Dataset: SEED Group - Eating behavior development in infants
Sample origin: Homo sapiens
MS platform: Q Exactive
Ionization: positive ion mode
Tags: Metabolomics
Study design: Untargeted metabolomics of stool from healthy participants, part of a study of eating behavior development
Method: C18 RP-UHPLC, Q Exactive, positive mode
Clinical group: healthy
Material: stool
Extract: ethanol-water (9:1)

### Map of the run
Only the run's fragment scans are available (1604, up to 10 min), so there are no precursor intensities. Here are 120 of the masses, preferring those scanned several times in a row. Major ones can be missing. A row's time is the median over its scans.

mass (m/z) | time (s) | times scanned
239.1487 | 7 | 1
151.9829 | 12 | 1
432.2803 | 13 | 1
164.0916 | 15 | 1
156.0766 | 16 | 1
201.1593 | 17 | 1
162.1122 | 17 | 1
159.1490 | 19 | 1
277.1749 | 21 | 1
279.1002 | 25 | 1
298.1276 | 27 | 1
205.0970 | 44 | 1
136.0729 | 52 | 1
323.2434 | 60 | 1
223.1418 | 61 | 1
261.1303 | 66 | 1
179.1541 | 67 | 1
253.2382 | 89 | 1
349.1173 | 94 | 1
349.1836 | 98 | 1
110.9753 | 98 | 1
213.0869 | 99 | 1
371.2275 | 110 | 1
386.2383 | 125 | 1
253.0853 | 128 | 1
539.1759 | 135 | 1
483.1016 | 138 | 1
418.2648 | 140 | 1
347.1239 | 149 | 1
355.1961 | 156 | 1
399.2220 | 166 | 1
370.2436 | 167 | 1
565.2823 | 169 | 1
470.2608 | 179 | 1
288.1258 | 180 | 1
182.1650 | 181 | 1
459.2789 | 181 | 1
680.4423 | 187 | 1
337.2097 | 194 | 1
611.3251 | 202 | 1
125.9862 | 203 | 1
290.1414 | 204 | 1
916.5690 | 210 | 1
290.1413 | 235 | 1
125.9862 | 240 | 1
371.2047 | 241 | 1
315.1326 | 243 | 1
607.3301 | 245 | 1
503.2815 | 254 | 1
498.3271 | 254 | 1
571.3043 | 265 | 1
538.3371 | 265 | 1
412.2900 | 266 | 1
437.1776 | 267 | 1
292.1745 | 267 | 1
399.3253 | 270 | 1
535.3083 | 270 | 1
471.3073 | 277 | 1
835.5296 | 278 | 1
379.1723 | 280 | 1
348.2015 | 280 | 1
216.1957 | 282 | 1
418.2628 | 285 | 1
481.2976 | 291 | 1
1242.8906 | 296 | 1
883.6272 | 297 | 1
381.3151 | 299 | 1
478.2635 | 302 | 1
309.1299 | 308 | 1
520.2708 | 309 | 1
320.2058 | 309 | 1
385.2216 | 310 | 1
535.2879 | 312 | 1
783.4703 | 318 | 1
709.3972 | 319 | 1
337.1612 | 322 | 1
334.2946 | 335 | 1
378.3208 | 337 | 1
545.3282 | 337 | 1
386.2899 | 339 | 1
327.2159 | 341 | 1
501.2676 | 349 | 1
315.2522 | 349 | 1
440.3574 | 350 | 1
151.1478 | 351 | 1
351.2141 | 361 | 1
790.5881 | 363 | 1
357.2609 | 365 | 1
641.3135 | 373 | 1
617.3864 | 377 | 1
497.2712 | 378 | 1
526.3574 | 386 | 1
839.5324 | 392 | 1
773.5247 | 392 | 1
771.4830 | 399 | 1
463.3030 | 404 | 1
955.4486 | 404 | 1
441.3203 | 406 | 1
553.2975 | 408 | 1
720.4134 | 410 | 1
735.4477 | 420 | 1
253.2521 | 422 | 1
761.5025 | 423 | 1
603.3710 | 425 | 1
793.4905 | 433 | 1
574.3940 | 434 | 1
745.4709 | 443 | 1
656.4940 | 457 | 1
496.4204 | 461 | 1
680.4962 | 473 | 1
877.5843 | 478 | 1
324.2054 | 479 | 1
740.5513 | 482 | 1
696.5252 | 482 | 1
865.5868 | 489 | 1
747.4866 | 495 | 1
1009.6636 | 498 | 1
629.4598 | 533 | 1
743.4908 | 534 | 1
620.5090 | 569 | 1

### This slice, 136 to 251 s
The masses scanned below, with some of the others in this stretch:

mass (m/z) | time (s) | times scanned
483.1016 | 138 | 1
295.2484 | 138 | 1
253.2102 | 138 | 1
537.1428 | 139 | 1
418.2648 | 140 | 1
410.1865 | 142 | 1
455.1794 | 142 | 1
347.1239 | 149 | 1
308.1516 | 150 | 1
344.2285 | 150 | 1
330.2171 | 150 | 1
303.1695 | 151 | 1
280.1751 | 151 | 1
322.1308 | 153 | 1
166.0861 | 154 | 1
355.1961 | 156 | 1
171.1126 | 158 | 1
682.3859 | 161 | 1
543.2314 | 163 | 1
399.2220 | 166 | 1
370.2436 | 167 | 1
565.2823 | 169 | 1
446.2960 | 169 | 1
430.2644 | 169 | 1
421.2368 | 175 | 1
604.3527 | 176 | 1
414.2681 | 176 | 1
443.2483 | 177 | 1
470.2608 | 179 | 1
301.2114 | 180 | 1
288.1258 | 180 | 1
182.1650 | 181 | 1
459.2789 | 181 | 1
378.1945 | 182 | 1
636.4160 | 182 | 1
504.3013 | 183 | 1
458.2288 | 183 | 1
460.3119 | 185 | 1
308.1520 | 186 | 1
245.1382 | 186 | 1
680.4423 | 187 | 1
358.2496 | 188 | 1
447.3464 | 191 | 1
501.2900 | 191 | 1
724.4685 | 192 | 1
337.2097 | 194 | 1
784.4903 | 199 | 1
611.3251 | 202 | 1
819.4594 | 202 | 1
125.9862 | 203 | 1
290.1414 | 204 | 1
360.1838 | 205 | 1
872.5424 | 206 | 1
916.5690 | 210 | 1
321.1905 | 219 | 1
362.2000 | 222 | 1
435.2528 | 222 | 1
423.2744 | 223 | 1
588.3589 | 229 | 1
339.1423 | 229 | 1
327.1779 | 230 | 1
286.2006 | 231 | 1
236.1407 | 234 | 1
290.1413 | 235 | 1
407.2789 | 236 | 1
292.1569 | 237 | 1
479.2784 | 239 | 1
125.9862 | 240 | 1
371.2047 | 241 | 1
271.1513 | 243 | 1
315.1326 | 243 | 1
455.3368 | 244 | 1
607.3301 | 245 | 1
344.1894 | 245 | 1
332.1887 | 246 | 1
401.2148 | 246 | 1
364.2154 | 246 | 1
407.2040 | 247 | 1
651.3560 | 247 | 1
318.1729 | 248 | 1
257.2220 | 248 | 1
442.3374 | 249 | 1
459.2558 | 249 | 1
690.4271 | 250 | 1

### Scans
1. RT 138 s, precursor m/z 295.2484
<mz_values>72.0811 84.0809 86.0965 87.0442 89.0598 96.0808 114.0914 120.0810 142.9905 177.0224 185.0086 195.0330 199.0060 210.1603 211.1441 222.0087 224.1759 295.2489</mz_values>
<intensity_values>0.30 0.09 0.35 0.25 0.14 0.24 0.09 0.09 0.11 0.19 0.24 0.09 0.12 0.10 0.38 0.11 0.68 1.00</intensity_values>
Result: By mass alone: 120.0810 C8H10N+, 114.0914 C6H12NO+, 96.0808 C6H10N+, 89.0598 C4H9O2+, 87.0442 C4H7O2+, 86.0965 C5H12N+, 84.0809 C5H10N+, 72.0811 C4H10N+.

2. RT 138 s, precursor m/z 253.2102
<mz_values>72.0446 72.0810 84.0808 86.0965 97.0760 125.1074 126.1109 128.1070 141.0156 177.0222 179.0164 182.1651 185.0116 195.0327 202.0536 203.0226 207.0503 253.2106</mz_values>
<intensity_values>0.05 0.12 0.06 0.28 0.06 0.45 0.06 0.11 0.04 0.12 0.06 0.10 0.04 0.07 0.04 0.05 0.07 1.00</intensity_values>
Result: No annotation.

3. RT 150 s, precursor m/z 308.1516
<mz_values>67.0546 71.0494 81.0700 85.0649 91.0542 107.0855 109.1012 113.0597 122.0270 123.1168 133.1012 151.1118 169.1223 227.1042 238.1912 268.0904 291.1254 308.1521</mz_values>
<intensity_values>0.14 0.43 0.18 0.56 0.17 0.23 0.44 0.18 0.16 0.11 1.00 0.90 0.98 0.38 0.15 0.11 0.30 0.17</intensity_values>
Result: Likely formula C13H25NO5S ([M+H]+, ion C13H26NO5S+). Confidence 0.95. Class: Carboxylic acids and derivatives.
Assigned peaks: m/z 308.1521 C13H26NO5S+ (precursor); m/z 291.1254 C13H23O5S+ (NH3 lost); m/z 169.1223 C10H17O2+ (C3H9NO3S lost); m/z 151.1118 C10H15O+; m/z 123.1168 C9H15+ (C4H11NO5S lost); m/z 122.0270 C3H8NO2S+ (C10H18O3 lost); m/z 113.0597 C6H9O2+ (C7H17NO3S lost); m/z 109.1012 C8H13+ (C5H13NO5S lost); m/z 107.0855 C8H11+; m/z 91.0542 C7H7+; m/z 85.0649 C5H9O+; m/z 81.0700 C6H9+; m/z 71.0494 C4H7O+; m/z 67.0546 C5H7+

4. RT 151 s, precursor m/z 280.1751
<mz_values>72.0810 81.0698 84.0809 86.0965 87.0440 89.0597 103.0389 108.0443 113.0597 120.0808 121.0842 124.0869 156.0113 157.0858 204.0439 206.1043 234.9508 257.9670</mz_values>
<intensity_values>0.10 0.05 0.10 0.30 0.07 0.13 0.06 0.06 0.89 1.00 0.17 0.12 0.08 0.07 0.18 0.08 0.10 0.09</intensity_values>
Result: The ion is C12H26NO6+. Confidence 0.96.
Assigned peaks: m/z 113.0597 C6H9O2+; m/z 103.0389 C4H7O3+ (C8H19NO3 lost); m/z 89.0597 C4H9O2+ (C8H17NO4 lost); m/z 87.0440 C4H7O2+ (C8H19NO4 lost); m/z 81.0698 C6H9+

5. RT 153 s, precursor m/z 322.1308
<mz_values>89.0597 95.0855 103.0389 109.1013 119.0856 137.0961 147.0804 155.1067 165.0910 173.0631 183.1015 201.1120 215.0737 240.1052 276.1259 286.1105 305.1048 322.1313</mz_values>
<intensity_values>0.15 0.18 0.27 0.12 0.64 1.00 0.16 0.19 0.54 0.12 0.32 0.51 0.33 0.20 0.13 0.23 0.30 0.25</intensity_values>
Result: Likely formula C13H23NO6S ([M+H]+, ion C13H24NO6S+). Confidence 0.97. Class: Carboxylic acids and derivatives.
Assigned peaks: m/z 322.1313 C13H24NO6S+ (precursor); m/z 305.1048 C13H21O6S+ (NH3 lost); m/z 286.1105 C13H20NO4S+ (2 H2O lost); m/z 276.1259 C12H22NO4S+ (CH2O2 lost); m/z 240.1052 C12H18NO2S+; m/z 215.0737 C10H15O3S+ (C3H9NO3 lost); m/z 201.1120 C10H17O4+ (C3H7NO2S lost); m/z 183.1015 C10H15O3+ (C3H9NO3S lost); m/z 173.0631 C8H13O2S+ (C5H11NO4 lost); m/z 165.0910 C10H13O2+; m/z 155.1067 C9H15O2+ (C4H9NO4S lost); m/z 147.0804 C10H11O+; m/z 137.0961 C9H13O+ (C4H11NO5S lost); m/z 119.0856 C9H11+; m/z 109.1013 C8H13+; m/z 103.0389 C4H7O3+; m/z 95.0855 C7H11+; m/z 89.0597 C4H9O2+
Ranked candidates for C13H23NO6S [M+H]+: NC(CSC(CCCCCCC(=O)O)CC(=O)O)C(=O)O (in silico) 0.13; something else 0.87

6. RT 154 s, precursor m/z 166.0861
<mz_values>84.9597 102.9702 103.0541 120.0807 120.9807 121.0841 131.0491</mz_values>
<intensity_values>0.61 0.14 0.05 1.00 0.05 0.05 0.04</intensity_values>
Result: Likely formula C9H11NO2 ([M+H]+, ion C9H12NO2+). Confidence 0.98.
Assigned peaks: m/z 131.0491 C9H7O+ (H2O + NH3 lost); m/z 120.0807 C8H10N+ (CH2O2 lost); m/z 103.0541 C8H7+ (CH5NO2 lost)
Ranked candidates for C9H11NO2 [M+H]+: Phenylalanine, NC(Cc1ccccc1)C(=O)O 0.42; something else 0.58

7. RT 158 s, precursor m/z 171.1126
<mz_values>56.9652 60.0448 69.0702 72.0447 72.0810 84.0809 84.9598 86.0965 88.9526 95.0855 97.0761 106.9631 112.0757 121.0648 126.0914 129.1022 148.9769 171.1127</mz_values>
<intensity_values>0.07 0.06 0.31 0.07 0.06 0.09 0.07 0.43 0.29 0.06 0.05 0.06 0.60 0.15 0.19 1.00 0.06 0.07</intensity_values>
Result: The ion is C8H15N2O2+. Confidence 1.00.
Assigned peaks: m/z 171.1127 C8H15N2O2+ (precursor); m/z 129.1022 C6H13N2O+ (C2H2O lost); m/z 126.0914 C7H12NO+ (CH3NO lost); m/z 112.0757 C6H10NO+ (C2H5NO lost); m/z 97.0761 C5H9N2+ (C3H6O2 lost); m/z 95.0855 C7H11+ (CH4N2O2 lost); m/z 86.0965 C5H12N+ (C3H3NO2 lost); m/z 84.0809 C5H10N+ (C3H5NO2 lost); m/z 72.0810 C4H10N+ (C4H5NO2 lost); m/z 72.0447 C3H6NO+ (C5H9NO lost); m/z 69.0702 C5H9+ (C3H6N2O2 lost); m/z 60.0448 C2H6NO+ (C6H9NO lost)

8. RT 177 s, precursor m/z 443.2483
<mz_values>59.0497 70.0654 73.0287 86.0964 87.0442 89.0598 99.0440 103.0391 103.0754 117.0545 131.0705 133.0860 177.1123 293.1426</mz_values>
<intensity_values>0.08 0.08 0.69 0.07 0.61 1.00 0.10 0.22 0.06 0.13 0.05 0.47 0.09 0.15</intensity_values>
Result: The ion is C19H39O11+. Another ion of the same compound would help confirm this. Confidence 0.93.
Assigned peaks: m/z 177.1123 C8H17O4+; m/z 131.0705 C6H11O3+; m/z 117.0545 C5H9O3+; m/z 103.0754 C5H11O2+; m/z 103.0391 C4H7O3+; m/z 99.0440 C5H7O2+; m/z 89.0598 C4H9O2+; m/z 87.0442 C4H7O2+; m/z 73.0287 C3H5O2+; m/z 59.0497 C3H7O+

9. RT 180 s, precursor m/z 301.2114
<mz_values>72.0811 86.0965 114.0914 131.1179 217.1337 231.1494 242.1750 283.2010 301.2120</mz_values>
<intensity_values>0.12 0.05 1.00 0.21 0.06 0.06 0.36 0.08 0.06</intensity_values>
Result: Likely formula C15H28N2O4 ([M+H]+, ion C15H29N2O4+). Confidence 0.99. Class: Fatty Acyls.
Assigned peaks: m/z 301.2120 C15H29N2O4+ (precursor); m/z 283.2010 C15H27N2O3+ (H2O lost); m/z 242.1750 C13H24NO3+ (C2H5NO lost); m/z 231.1494 C14H19N2O+; m/z 217.1337 C13H17N2O+; m/z 131.1179 C6H15N2O+ (C9H14O3 lost); m/z 114.0914 C6H12NO+ (C9H17NO3 lost); m/z 86.0965 C5H12N+; m/z 72.0811 C4H10N+
Ranked candidates for C15H28N2O4 [M+H]+: CC(=O)NCCCCNC(=O)CCCCCCCC(=O)O (in silico) 0.20; something else 0.80

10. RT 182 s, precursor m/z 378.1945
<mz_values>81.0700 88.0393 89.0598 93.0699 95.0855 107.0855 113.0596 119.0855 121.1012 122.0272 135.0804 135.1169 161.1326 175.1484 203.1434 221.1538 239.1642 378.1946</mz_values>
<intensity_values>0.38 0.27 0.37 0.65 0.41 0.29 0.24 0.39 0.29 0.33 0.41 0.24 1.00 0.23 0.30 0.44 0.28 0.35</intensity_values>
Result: Likely formula C17H31NO6S ([M+H]+, ion C17H32NO6S+). Confidence 0.94. Class: Carboxylic acids and derivatives.
Assigned peaks: m/z 378.1946 C17H32NO6S+ (precursor); m/z 239.1642 C14H23O3+ (C3H9NO3S lost); m/z 221.1538 C14H21O2+; m/z 203.1434 C14H19O+; m/z 175.1484 C13H19+; m/z 161.1326 C12H17+; m/z 135.1169 C10H15+; m/z 135.0804 C9H11O+; m/z 122.0272 C3H8NO2S+; m/z 121.1012 C9H13+; m/z 119.0855 C9H11+; m/z 113.0596 C6H9O2+; m/z 107.0855 C8H11+; m/z 95.0855 C7H11+; m/z 93.0699 C7H9+; m/z 89.0598 C4H9O2+; m/z 88.0393 C3H6NO2+; m/z 81.0700 C6H9+

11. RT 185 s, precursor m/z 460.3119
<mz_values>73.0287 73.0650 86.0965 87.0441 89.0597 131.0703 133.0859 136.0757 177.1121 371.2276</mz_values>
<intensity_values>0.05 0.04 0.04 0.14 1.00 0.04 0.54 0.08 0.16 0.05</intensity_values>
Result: Likely formula C20H42O10 ([M+NH4]+, ion C20H46NO10+). Confidence 0.95. Class: Organooxygen compounds.
Assigned peaks: m/z 371.2276 C16H35O9+ (C4H11NO lost); m/z 177.1121 C8H17O4+; m/z 131.0703 C6H11O3+; m/z 89.0597 C4H9O2+; m/z 87.0441 C4H7O2+; m/z 73.0650 C4H9O+; m/z 73.0287 C3H5O2+
Ranked candidates for C20H42O10 [M+NH4]+: OCCOCCOCCOCCOCCCCOCCOCCOCCOCCO 0.48; PEG-10EO, CCOCCOCCOCCOCCOCCOCCOCCOCCOCCO 0.08; something else 0.44

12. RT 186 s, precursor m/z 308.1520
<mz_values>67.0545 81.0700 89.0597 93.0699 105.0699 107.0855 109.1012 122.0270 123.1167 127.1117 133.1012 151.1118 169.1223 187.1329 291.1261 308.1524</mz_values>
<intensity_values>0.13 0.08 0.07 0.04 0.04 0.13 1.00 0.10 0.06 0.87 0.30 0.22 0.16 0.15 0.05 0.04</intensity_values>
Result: Likely formula C13H25NO5S ([M+H]+, ion C13H26NO5S+). Confidence 0.96.
Assigned peaks: m/z 308.1524 C13H26NO5S+ (precursor); m/z 291.1261 C13H23O5S+ (NH3 lost); m/z 187.1329 C10H19O3+ (C3H7NO2S lost); m/z 169.1223 C10H17O2+ (C3H9NO3S lost); m/z 151.1118 C10H15O+; m/z 127.1117 C8H15O+ (C5H11NO4S lost); m/z 123.1167 C9H15+ (C4H11NO5S lost); m/z 122.0270 C3H8NO2S+ (C10H18O3 lost); m/z 109.1012 C8H13+ (C5H13NO5S lost); m/z 107.0855 C8H11+; m/z 105.0699 C8H9+; m/z 93.0699 C7H9+; m/z 89.0597 C4H9O2+; m/z 81.0700 C6H9+; m/z 67.0545 C5H7+

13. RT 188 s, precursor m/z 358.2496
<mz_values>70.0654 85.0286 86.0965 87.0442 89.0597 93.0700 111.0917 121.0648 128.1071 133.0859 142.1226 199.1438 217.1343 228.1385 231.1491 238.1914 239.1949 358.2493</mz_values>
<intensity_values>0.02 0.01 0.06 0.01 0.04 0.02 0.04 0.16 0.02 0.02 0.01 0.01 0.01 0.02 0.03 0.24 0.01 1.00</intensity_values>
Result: By mass alone: 142.1226 C8H16NO+, 128.1071 C7H14NO+, 121.0648 C8H9O+, 111.0917 C6H11N2+, 93.0700 C7H9+, 89.0597 C4H9O2+, 87.0442 C4H7O2+, 86.0965 C5H12N+, 85.0286 C4H5O2+, 70.0654 C4H8N+.

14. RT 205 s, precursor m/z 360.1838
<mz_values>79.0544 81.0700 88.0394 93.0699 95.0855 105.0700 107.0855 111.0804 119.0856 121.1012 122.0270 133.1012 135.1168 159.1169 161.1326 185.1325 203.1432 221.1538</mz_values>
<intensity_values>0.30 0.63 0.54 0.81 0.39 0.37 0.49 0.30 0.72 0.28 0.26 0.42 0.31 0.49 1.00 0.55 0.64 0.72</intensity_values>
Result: Likely formula C17H29NO5S ([M+H]+, ion C17H30NO5S+). Confidence 0.90.
Assigned peaks: m/z 221.1538 C14H21O2+ (C3H9NO3S lost); m/z 203.1432 C14H19O+; m/z 185.1325 C14H17+; m/z 161.1326 C12H17+ (C5H13NO5S lost); m/z 159.1169 C12H15+; m/z 135.1168 C10H15+; m/z 122.0270 C3H8NO2S+; m/z 121.1012 C9H13+; m/z 119.0856 C9H11+; m/z 111.0804 C7H11O+; m/z 107.0855 C8H11+; m/z 105.0700 C8H9+; m/z 95.0855 C7H11+; m/z 93.0699 C7H9+; m/z 88.0394 C3H6NO2+; m/z 81.0700 C6H9+; m/z 79.0544 C6H7+

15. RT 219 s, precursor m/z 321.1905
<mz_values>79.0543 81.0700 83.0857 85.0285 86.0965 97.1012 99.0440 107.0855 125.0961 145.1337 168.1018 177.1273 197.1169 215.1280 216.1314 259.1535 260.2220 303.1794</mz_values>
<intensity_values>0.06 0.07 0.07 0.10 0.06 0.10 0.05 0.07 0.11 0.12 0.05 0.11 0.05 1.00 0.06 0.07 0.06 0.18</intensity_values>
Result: Likely formula C15H28O7 ([M+H]+, ion C15H29O7+). Confidence 0.95.
Assigned peaks: m/z 303.1794 C15H27O6+ (H2O lost); m/z 259.1535 C13H23O5+ (C2H6O2 lost); m/z 215.1280 C11H19O4+ (C4H10O3 lost); m/z 177.1273 C12H17O+; m/z 125.0961 C8H13O+ (C7H16O6 lost); m/z 107.0855 C8H11+; m/z 99.0440 C5H7O2+; m/z 97.1012 C7H13+; m/z 85.0285 C4H5O2+; m/z 83.0857 C6H11+; m/z 81.0700 C6H9+; m/z 79.0543 C6H7+
Ranked candidates for C15H28O7 [M+H]+: O=C(O)CCCCCCCC(=O)OCCOCCOCCO (in silico) 0.12; O=C(CCCCCCCC(=O)OCCOCCO)OCCO (in silico) 0.08; something else 0.80

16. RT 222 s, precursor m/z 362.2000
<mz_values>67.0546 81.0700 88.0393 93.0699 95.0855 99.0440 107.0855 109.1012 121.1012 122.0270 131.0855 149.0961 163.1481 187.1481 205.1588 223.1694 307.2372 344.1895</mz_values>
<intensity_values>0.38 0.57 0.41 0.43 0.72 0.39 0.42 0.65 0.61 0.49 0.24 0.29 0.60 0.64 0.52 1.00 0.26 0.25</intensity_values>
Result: Likely formula C17H31NO5S ([M+H]+, ion C17H32NO5S+). Confidence 0.75.
Assigned peaks: m/z 344.1895 C17H30NO4S+ (H2O lost); m/z 223.1694 C14H23O2+ (C3H9NO3S lost); m/z 205.1588 C14H21O+; m/z 187.1481 C14H19+; m/z 163.1481 C12H19+ (C5H13NO5S lost); m/z 149.0961 C10H13O+; m/z 131.0855 C10H11+; m/z 122.0270 C3H8NO2S+; m/z 121.1012 C9H13+; m/z 109.1012 C8H13+; m/z 107.0855 C8H11+; m/z 99.0440 C5H7O2+; m/z 95.0855 C7H11+; m/z 93.0699 C7H9+; m/z 88.0393 C3H6NO2+; m/z 81.0700 C6H9+; m/z 67.0546 C5H7+

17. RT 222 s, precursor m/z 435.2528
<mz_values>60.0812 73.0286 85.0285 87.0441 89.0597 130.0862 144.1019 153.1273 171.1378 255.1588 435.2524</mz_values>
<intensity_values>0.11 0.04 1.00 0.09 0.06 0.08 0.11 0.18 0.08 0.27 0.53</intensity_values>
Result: By mass alone: 171.1378 C10H19O2+, 153.1273 C10H17O+, 144.1019 C7H14NO2+, 130.0862 C6H12NO2+, 89.0597 C4H9O2+, 87.0441 C4H7O2+, 85.0285 C4H5O2+, 60.0812 C3H10N+. Ranked ion formulas (unconfirmed): C20H39N2O6S+, score 0.15.

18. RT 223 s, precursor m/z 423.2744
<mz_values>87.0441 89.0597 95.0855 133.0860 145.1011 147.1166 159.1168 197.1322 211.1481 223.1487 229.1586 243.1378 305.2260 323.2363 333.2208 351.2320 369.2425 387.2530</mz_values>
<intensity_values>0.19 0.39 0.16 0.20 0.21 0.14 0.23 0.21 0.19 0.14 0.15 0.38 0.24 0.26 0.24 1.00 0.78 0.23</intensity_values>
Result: Best ion formula, uncertain: C24H39O6+. Confidence 0.70. Class: Steroids and steroid derivatives.
Assigned peaks: m/z 387.2530 C24H35O4+ (2 H2O lost); m/z 369.2425 C24H33O3+ (3 H2O lost); m/z 351.2320 C24H31O2+; m/z 333.2208 C24H29O+; m/z 323.2363 C23H31O+; m/z 305.2260 C23H29+; m/z 229.1586 C16H21O+ (C8H18O5 lost); m/z 223.1487 C17H19+; m/z 211.1481 C16H19+; m/z 197.1322 C15H17+; m/z 159.1168 C12H15+; m/z 147.1166 C11H15+; m/z 145.1011 C11H13+; m/z 95.0855 C7H11+; m/z 87.0441 C4H7O2+
Ranked candidates for C24H38O6 [M+H]+: CC(CCC(=O)O)C1CCC2C3C(O)CC4CC(O)CCC4(C)C3C(O)C(=O)C12C 0.08; CC(CCC(=O)O)C1CCC2C3C(=O)C(O)C4CC(O)CCC4(C)C3CC(O)C12C 0.05; something else 0.87

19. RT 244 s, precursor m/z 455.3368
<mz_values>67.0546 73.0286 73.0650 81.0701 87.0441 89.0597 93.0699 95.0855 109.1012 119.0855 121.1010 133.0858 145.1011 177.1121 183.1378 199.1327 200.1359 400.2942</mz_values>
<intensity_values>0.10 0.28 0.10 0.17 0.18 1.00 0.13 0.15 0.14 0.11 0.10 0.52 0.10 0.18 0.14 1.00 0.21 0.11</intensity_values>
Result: Best ion formula, uncertain: C26H47O6+. Another ion of the same compound would help confirm this. Confidence 0.62.
Assigned peaks: m/z 199.1327 C11H19O3+; m/z 183.1378 C11H19O2+; m/z 145.1011 C11H13+; m/z 121.1010 C9H13+; m/z 119.0855 C9H11+; m/z 109.1012 C8H13+; m/z 95.0855 C7H11+; m/z 93.0699 C7H9+; m/z 87.0441 C4H7O2+; m/z 81.0701 C6H9+; m/z 73.0650 C4H9O+; m/z 73.0286 C3H5O2+; m/z 67.0546 C5H7+

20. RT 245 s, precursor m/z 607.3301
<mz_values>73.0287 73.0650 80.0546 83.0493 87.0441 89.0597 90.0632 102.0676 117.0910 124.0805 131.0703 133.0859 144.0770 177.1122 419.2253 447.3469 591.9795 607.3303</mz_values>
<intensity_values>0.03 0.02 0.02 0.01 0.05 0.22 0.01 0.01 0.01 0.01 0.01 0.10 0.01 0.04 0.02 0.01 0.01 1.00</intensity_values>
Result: Best ion formula, uncertain: C29H51O13+. This scan alone may not settle the call. Confidence 0.83.
Assigned peaks: m/z 607.3303 C29H51O13+ (precursor); m/z 177.1122 C8H17O4+; m/z 131.0703 C6H11O3+; m/z 117.0910 C6H13O2+; m/z 89.0597 C4H9O2+; m/z 87.0441 C4H7O2+; m/z 83.0493 C5H7O+; m/z 73.0650 C4H9O+; m/z 73.0287 C3H5O2+
Ranked candidates for C29H50O13 [M+H]+: O=Cc1ccc(OCCOCCOCCOCCOCCOCCOCCOCCOCCOCCOCCO)cc1 0.15; something else 0.85

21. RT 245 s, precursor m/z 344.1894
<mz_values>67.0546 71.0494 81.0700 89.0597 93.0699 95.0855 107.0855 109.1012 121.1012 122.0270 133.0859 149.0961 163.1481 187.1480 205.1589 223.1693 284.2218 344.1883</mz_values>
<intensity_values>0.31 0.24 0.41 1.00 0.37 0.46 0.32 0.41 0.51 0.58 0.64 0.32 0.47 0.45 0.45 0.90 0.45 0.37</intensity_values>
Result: Likely formula C17H29NO4S ([M+H]+, ion C17H30NO4S+). Confidence 0.71.
Assigned peaks: m/z 344.1883 C17H30NO4S+ (precursor); m/z 284.2218 C16H30NO3+ (COS lost); m/z 223.1693 C14H23O2+ (C3H7NO2S lost); m/z 205.1589 C14H21O+ (C3H9NO3S lost); m/z 187.1480 C14H19+; m/z 163.1481 C12H19+ (C5H11NO4S lost); m/z 149.0961 C10H13O+ (C7H17NO3S lost); m/z 122.0270 C3H8NO2S+; m/z 121.1012 C9H13+; m/z 109.1012 C8H13+; m/z 107.0855 C8H11+; m/z 95.0855 C7H11+; m/z 93.0699 C7H9+; m/z 81.0700 C6H9+; m/z 71.0494 C4H7O+; m/z 67.0546 C5H7+

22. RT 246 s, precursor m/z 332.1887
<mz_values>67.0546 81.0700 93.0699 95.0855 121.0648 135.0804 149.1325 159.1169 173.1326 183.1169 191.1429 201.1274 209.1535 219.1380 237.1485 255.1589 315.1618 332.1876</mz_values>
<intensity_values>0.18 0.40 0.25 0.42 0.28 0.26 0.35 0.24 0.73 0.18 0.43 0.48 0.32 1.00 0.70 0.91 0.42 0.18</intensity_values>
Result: The ion is C16H30NO4S+. Confidence 0.90.
Assigned peaks: m/z 332.1876 C16H30NO4S+ (precursor); m/z 315.1618 C16H27O4S+ (NH3 lost); m/z 255.1589 C14H23O4+ (C2H7NS lost); m/z 237.1485 C14H21O3+; m/z 219.1380 C14H19O2+; m/z 209.1535 C13H21O2+ (C3H9NO2S lost); m/z 201.1274 C14H17O+; m/z 191.1429 C13H19O+; m/z 183.1169 C14H15+; m/z 173.1326 C13H17+; m/z 159.1169 C12H15+; m/z 149.1325 C11H17+ (C5H13NO4S lost); m/z 135.0804 C9H11O+; m/z 121.0648 C8H9O+; m/z 95.0855 C7H11+; m/z 93.0699 C7H9+; m/z 81.0700 C6H9+; m/z 67.0546 C5H7+

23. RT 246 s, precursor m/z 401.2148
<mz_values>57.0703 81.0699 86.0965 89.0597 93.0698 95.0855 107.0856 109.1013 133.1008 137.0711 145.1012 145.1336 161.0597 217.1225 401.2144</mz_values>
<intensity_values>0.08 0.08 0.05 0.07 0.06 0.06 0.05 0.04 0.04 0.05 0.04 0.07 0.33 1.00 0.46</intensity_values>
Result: By mass alone: 145.1336 C7H17N2O+, 137.0711 C7H9N2O+, 95.0855 C7H11+, 93.0698 C7H9+, 89.0597 C4H9O2+, 81.0699 C6H9+, 57.0703 C4H9+.

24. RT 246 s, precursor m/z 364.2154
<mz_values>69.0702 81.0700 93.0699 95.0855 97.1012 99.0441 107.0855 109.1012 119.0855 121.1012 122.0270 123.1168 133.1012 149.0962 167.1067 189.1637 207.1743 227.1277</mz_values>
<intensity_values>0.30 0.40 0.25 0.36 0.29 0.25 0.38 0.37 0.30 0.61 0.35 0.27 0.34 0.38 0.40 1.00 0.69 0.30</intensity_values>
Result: Likely formula C17H33NO5S ([M+H]+, ion C17H34NO5S+). Confidence 0.95. Class: Carboxylic acids and derivatives.
Assigned peaks: m/z 227.1277 C12H19O4+; m/z 207.1743 C14H23O+; m/z 189.1637 C14H21+; m/z 167.1067 C10H15O2+; m/z 149.0962 C10H13O+; m/z 123.1168 C9H15+; m/z 122.0270 C3H8NO2S+; m/z 121.1012 C9H13+; m/z 119.0855 C9H11+; m/z 109.1012 C8H13+; m/z 107.0855 C8H11+; m/z 99.0441 C5H7O2+; m/z 97.1012 C7H13+; m/z 95.0855 C7H11+; m/z 93.0699 C7H9+; m/z 81.0700 C6H9+; m/z 69.0702 C5H9+

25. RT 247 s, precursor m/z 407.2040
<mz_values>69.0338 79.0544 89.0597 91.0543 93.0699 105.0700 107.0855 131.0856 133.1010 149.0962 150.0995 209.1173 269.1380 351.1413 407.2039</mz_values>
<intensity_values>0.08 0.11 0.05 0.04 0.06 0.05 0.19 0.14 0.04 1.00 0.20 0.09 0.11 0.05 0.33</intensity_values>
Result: Likely formula C20H32O7 ([M+Na]+, ion C20H32NaO7+). Confidence 0.74.
Assigned peaks: m/z 407.2039 C20H32NaO7+ (precursor); m/z 351.1413 C16H24NaO7+ (C4H8 lost); m/z 269.1380 C14H21O5+ (C6H11NaO2 lost); m/z 209.1173 C12H17O3+ (C8H15NaO4 lost); m/z 149.0962 C10H13O+; m/z 131.0856 C10H11+; m/z 107.0855 C8H11+; m/z 105.0700 C8H9+; m/z 93.0699 C7H9+; m/z 91.0543 C7H7+; m/z 89.0597 C4H9O2+; m/z 79.0544 C6H7+; m/z 69.0338 C4H5O+

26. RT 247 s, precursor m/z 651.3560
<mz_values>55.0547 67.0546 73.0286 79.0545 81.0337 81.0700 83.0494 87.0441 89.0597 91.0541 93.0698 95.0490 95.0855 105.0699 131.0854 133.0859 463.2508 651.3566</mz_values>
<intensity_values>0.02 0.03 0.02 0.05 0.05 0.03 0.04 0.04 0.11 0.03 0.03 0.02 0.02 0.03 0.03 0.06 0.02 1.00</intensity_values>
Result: Likely formula C29H56O14 ([M+Na]+, ion C29H56NaO14+). Another ion of the same compound would help confirm this. Confidence 0.80.
Assigned peaks: m/z 651.3566 C29H56NaO14+ (precursor); m/z 463.2508 C20H40NaO10+ (C9H16O4 lost); m/z 131.0854 C10H11+; m/z 105.0699 C8H9+; m/z 95.0855 C7H11+; m/z 95.0490 C6H7O+; m/z 93.0698 C7H9+; m/z 91.0541 C7H7+; m/z 89.0597 C4H9O2+; m/z 87.0441 C4H7O2+; m/z 83.0494 C5H7O+; m/z 81.0700 C6H9+; m/z 81.0337 C5H5O+; m/z 79.0545 C6H7+; m/z 73.0286 C3H5O2+; m/z 67.0546 C5H7+; m/z 55.0547 C4H7+

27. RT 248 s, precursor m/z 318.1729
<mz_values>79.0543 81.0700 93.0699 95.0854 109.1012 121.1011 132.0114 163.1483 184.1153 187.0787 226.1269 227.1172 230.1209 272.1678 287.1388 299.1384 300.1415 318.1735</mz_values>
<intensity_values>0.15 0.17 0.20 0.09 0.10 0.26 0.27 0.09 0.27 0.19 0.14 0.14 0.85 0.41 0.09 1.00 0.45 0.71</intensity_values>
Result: Likely formula C15H27NO4S ([M+H]+, ion C15H28NO4S+). Confidence 0.87.
Assigned peaks: m/z 318.1735 C15H28NO4S+ (precursor); m/z 272.1678 C14H26NO2S+ (CH2O2 lost); m/z 230.1209 C11H20NO2S+ (C4H8O2 lost); m/z 187.0787 C9H15O2S+ (C6H13NO2 lost); m/z 184.1153 C10H18NS+ (C5H10O4 lost); m/z 163.1483 C12H19+ (C3H9NO4S lost); m/z 132.0114 C4H6NO2S+ (C11H22O2 lost); m/z 121.1011 C9H13+ (C6H15NO4S lost); m/z 109.1012 C8H13+; m/z 95.0854 C7H11+; m/z 93.0699 C7H9+; m/z 81.0700 C6H9+; m/z 79.0543 C6H7+

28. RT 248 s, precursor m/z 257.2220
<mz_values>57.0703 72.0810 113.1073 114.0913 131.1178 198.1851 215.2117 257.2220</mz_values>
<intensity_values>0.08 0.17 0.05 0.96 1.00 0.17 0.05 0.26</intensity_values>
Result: Likely formula C14H28N2O2 ([M+H]+, ion C14H29N2O2+). Confidence 0.99. Class: Carboxylic acids and derivatives.
Assigned peaks: m/z 257.2220 C14H29N2O2+ (precursor); m/z 215.2117 C12H27N2O+ (C2H2O lost); m/z 198.1851 C12H24NO+ (C2H5NO lost); m/z 131.1178 C6H15N2O+ (C8H14O lost); m/z 114.0913 C6H12NO+ (C8H17NO lost); m/z 113.1073 C6H13N2+ (C8H16O2 lost); m/z 72.0810 C4H10N+ (C10H19NO2 lost); m/z 57.0703 C4H9+
Ranked candidates for C14H28N2O2 [M+H]+: CCCCCCCC(=O)NCCCCNC(C)=O (in silico) 0.22; something else 0.78

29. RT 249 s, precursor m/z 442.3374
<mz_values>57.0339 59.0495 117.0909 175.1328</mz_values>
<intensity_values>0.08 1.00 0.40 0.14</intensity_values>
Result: Likely PPG (7), CC(O)COC(C)COC(C)COC(C)COC(C)COC(C)COC(C)CO (C21H44O8, [M+NH4]+). Confidence 0.86. Class: Organooxygen compounds.
Assigned peaks: m/z 175.1328 C9H19O3+; m/z 117.0909 C6H13O2+; m/z 59.0495 C3H7O+; m/z 57.0339 C3H5O+
Ranked candidates for C21H44O8 [M+NH4]+: PPG (7), CC(O)COC(C)COC(C)COC(C)COC(C)COC(C)COC(C)CO 0.86; CC(O)COCC(C)OCC(C)OCC(C)OCC(C)OCC(C)OCC(C)O 0.03; something else 0.11

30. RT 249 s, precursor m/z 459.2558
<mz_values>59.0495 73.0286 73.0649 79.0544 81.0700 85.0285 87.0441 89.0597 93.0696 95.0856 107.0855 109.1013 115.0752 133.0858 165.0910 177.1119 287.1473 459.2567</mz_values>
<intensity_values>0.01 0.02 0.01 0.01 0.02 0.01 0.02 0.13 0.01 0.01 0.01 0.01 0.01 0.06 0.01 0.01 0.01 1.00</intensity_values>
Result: By mass alone: 115.0752 C6H11O2+, 109.1013 C8H13+, 107.0855 C8H11+, 95.0856 C7H11+, 93.0696 C7H9+, 89.0597 C4H9O2+, 87.0441 C4H7O2+, 85.0285 C4H5O2+, 81.0700 C6H9+, 79.0544 C6H7+, 73.0649 C4H9O+, 73.0286 C3H5O2+, 59.0495 C3H7O+. Ranked ion formulas (unconfirmed): C21H40NaO9+, score 0.15.

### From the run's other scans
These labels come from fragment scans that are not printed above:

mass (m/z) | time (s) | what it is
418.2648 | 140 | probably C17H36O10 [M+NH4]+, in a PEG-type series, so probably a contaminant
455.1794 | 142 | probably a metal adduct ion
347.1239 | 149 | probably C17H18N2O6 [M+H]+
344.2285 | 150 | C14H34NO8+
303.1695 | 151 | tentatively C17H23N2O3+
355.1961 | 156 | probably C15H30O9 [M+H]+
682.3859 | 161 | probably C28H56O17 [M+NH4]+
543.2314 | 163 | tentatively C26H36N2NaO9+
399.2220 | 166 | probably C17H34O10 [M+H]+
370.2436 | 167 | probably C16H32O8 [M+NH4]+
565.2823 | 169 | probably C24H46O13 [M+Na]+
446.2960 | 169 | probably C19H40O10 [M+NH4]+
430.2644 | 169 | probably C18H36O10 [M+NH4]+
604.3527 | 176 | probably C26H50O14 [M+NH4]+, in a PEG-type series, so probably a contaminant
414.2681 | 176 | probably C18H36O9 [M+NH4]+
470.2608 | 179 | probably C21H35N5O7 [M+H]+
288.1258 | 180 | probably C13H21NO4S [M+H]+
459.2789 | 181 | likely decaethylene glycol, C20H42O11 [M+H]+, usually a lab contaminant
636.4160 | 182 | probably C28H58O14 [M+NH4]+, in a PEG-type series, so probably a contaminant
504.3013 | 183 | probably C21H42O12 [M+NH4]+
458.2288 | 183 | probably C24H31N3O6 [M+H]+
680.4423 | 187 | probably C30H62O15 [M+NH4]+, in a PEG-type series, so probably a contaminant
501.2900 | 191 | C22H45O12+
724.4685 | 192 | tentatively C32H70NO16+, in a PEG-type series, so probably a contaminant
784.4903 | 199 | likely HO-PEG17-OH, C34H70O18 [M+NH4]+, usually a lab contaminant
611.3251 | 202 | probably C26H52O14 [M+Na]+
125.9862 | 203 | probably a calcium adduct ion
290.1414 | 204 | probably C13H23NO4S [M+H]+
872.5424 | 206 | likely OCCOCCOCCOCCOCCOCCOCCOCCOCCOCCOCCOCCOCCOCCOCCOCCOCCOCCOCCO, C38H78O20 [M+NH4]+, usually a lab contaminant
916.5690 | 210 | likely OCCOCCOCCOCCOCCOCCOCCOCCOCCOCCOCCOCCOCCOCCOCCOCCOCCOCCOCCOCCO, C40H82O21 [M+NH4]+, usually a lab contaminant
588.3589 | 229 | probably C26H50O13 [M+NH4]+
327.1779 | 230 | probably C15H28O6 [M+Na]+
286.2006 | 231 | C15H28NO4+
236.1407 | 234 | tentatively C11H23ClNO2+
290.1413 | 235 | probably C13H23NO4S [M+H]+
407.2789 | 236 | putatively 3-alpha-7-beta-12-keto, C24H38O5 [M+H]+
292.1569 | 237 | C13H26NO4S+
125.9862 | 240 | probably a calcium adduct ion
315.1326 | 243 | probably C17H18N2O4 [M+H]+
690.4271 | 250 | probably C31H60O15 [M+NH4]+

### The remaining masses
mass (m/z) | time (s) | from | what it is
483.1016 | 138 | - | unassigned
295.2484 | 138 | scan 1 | unassigned
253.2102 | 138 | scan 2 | unassigned
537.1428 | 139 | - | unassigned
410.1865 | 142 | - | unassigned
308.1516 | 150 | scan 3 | probably C13H25NO5S [M+H]+
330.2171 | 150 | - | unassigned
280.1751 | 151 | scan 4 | C12H26NO6+
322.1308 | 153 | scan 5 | probably C13H23NO6S [M+H]+
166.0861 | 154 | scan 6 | probably C9H11NO2 [M+H]+
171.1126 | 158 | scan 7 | C8H15N2O2+
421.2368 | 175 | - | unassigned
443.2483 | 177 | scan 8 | probably C19H39O11+
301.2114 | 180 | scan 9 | probably C15H28N2O4 [M+H]+
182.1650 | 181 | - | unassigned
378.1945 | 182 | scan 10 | probably C17H31NO6S [M+H]+
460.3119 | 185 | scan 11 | probably C20H42O10 [M+NH4]+
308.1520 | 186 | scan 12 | probably C13H25NO5S [M+H]+
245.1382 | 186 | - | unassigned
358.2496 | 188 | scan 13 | unassigned
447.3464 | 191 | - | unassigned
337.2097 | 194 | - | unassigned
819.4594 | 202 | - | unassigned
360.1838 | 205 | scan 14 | probably C17H29NO5S [M+H]+
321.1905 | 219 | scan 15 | probably C15H28O7 [M+H]+
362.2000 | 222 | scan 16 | probably C17H31NO5S [M+H]+
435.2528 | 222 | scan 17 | unassigned
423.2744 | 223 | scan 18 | tentatively C24H39O6+
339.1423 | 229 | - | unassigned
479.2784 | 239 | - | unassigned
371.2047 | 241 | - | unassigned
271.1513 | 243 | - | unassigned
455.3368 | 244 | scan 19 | tentatively C26H47O6+
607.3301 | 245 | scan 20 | tentatively C29H51O13+
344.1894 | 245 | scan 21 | probably C17H29NO4S [M+H]+
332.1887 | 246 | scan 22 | C16H30NO4S+
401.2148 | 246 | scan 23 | unassigned
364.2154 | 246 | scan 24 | probably C17H33NO5S [M+H]+
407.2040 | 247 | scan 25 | probably C20H32O7 [M+Na]+
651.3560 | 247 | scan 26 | probably C29H56O14 [M+Na]+
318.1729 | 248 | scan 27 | probably C15H27NO4S [M+H]+
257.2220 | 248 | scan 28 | probably C14H28N2O2 [M+H]+
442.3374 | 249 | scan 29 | likely PPG (7), C21H44O8 [M+NH4]+, usually a lab contaminant
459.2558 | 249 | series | likely a PEG-type polymer or detergent, one of a series 44.026 Da apart in neutral mass